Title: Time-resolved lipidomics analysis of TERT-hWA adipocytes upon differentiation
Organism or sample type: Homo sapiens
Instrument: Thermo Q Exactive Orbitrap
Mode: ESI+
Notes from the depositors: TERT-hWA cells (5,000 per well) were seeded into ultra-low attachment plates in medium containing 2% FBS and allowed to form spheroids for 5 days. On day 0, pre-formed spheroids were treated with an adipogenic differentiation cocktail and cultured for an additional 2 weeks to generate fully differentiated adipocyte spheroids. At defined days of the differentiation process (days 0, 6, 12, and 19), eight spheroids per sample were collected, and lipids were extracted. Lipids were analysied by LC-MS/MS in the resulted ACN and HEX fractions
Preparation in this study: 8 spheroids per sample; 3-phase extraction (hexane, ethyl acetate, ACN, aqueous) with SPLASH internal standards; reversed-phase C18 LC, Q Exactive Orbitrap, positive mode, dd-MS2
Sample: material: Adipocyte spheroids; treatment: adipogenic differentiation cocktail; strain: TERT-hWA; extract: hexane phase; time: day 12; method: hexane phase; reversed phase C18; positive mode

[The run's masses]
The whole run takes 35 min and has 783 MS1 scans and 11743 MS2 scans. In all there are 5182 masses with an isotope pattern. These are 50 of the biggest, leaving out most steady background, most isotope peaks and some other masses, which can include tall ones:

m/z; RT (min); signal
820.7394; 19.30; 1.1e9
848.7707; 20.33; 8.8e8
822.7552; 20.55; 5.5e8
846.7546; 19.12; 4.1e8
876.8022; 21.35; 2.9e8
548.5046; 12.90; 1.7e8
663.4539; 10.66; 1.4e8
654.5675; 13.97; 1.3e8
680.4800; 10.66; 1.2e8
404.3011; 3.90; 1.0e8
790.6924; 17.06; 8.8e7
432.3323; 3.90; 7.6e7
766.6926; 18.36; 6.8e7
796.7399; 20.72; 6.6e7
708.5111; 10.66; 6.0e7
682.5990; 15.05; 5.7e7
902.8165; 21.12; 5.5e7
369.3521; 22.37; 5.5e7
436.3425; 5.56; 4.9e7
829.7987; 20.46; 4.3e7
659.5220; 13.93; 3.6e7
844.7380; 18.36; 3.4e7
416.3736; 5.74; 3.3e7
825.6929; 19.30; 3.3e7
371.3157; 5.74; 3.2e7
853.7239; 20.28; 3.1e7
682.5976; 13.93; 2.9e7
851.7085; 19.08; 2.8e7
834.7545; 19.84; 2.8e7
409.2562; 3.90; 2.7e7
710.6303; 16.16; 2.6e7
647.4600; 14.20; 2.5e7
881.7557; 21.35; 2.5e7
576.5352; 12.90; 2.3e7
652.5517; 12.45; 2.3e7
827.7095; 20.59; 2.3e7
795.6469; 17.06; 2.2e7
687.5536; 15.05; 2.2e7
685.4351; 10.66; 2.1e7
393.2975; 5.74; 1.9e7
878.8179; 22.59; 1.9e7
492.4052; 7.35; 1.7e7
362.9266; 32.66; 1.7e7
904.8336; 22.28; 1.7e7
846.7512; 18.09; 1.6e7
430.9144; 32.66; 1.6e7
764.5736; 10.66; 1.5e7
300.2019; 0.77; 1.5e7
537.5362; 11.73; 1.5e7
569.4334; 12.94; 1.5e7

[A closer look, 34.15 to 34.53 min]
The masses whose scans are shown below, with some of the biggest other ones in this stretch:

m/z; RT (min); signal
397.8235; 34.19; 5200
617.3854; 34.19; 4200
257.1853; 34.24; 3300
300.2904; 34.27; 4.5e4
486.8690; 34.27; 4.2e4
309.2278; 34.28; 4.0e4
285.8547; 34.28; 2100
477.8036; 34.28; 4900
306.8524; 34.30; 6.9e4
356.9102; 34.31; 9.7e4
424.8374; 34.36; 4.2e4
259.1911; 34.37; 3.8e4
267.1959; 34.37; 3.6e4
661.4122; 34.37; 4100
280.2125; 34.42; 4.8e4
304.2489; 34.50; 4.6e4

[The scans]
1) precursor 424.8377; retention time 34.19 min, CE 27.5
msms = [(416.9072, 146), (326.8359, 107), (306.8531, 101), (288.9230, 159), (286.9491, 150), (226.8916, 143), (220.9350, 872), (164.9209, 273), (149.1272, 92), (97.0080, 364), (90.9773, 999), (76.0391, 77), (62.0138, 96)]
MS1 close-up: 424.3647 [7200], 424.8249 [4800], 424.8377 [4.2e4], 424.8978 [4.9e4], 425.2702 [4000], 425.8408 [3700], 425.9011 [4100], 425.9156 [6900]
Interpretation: Likely inorganic or metal-containing ion. The spectrum may be mixed.

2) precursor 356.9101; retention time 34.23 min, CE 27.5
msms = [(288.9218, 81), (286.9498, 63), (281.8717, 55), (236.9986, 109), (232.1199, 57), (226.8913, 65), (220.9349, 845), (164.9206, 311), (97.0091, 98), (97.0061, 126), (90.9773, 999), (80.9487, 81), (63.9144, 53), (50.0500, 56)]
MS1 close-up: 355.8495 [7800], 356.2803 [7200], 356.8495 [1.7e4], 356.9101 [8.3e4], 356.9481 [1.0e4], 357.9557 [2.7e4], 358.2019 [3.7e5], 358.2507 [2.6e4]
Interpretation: Likely inorganic or metal-containing ion.

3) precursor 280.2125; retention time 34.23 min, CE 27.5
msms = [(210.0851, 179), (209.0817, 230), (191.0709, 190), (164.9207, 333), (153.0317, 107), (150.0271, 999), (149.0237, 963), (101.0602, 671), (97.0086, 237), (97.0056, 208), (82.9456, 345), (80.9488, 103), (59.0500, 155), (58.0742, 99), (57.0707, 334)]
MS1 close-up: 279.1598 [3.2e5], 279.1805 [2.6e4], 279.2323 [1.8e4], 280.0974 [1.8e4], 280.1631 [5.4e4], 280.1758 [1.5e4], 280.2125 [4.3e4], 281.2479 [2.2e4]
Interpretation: Best ion formula, uncertain: C13H30NO5+. The spectrum may be mixed.

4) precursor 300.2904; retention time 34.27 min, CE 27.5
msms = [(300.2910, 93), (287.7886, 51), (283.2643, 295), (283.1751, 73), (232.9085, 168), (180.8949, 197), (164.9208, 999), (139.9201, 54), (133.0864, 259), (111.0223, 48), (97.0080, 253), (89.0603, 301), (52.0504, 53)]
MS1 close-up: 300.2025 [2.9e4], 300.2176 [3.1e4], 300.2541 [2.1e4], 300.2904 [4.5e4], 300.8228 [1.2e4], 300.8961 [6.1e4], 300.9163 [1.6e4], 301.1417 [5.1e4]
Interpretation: Best ion formula, uncertain: C18H38NO2+. Some main peaks are unassigned, so the spectrum may be mixed. The spectrum may be mixed.

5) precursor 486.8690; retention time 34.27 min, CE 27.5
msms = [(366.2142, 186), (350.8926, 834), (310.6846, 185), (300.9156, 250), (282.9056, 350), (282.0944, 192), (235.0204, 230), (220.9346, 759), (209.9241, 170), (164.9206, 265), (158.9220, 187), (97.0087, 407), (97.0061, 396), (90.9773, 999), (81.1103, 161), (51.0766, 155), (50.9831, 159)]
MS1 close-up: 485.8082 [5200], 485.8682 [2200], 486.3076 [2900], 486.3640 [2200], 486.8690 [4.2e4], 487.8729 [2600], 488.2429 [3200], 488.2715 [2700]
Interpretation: Likely inorganic or metal-containing ion.

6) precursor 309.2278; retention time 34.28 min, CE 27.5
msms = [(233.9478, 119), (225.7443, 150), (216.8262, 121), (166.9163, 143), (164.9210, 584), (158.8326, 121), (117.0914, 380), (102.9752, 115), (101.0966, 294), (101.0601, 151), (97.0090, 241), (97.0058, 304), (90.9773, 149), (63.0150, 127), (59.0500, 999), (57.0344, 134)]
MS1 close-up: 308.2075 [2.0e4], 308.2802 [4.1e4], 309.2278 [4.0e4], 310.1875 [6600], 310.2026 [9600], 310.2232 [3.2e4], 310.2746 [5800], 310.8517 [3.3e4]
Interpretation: Best ion formula, uncertain: C15H33O6+. A better scan would help confirm this. Some main peaks are unassigned, so the spectrum may be mixed.

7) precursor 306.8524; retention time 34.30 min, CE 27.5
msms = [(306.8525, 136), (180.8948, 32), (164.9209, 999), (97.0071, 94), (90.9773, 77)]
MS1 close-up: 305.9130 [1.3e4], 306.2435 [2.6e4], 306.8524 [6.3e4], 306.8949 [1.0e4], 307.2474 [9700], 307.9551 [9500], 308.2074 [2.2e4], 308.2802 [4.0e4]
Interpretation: Likely inorganic or metal-containing ion.

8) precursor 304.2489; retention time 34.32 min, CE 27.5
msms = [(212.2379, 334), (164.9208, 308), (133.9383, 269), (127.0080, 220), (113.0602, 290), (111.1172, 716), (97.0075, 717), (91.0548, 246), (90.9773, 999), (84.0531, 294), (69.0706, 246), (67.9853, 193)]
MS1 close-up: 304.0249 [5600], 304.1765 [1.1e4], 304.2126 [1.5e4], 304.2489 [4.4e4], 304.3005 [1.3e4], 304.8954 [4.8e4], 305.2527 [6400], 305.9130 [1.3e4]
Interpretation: Best ion formula, uncertain: C16H34NO4+. This spectrum alone may not be enough to confirm it. The spectrum may be mixed.

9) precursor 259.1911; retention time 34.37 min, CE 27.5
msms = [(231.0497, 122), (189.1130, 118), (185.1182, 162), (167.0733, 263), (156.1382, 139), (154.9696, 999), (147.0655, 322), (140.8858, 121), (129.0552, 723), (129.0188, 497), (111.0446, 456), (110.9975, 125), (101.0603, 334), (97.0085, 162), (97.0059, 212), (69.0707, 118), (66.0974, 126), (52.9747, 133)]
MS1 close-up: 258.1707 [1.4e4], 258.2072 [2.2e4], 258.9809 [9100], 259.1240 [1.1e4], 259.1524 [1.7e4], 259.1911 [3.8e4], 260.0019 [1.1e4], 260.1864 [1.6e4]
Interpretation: C14H27O4+; most likely C14H26O4 as [M+H]+. No structure assigned. The spectrum may be mixed.

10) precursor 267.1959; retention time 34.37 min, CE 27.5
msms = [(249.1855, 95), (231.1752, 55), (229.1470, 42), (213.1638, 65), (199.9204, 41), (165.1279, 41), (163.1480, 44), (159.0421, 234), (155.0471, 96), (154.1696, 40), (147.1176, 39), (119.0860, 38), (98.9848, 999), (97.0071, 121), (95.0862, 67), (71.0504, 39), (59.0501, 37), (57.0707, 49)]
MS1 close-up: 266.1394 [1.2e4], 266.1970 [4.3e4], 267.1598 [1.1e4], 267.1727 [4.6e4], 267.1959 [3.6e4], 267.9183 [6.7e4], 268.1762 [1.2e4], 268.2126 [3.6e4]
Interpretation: C16H27O3+; most likely C16H26O3 as [M+H]+. No structure assigned. Some main peaks are unassigned, so the spectrum may be mixed. The spectrum may be mixed.

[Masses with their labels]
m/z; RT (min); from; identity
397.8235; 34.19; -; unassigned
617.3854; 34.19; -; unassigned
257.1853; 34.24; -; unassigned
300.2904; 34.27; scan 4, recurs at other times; tentatively C18H38NO2+ (the spectrum may be mixed) (perhaps background, or a peak's tail)
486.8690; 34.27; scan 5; probably an inorganic or metal-containing ion
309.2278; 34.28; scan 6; tentatively C15H33O6+ (the spectrum may be mixed)
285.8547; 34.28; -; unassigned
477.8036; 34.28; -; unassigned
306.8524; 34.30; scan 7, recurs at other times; probably an inorganic or metal-containing ion (perhaps background, or a peak's tail)
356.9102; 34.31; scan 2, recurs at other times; probably an inorganic or metal-containing ion (perhaps background, or a peak's tail)
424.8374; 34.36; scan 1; probably an inorganic or metal-containing ion
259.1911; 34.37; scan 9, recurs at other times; probably C14H26O4 [M+H]+ (the spectrum may be mixed) (perhaps background, or a peak's tail)
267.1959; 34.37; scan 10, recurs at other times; probably C16H26O3 [M+H]+ (the spectrum may be mixed) (perhaps background, or a peak's tail)
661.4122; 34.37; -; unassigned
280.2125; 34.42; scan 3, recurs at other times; tentatively C13H30NO5+ (the spectrum may be mixed) (perhaps background, or a peak's tail)
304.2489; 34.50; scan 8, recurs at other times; tentatively C16H34NO4+ (the spectrum may be mixed) (perhaps background, or a peak's tail)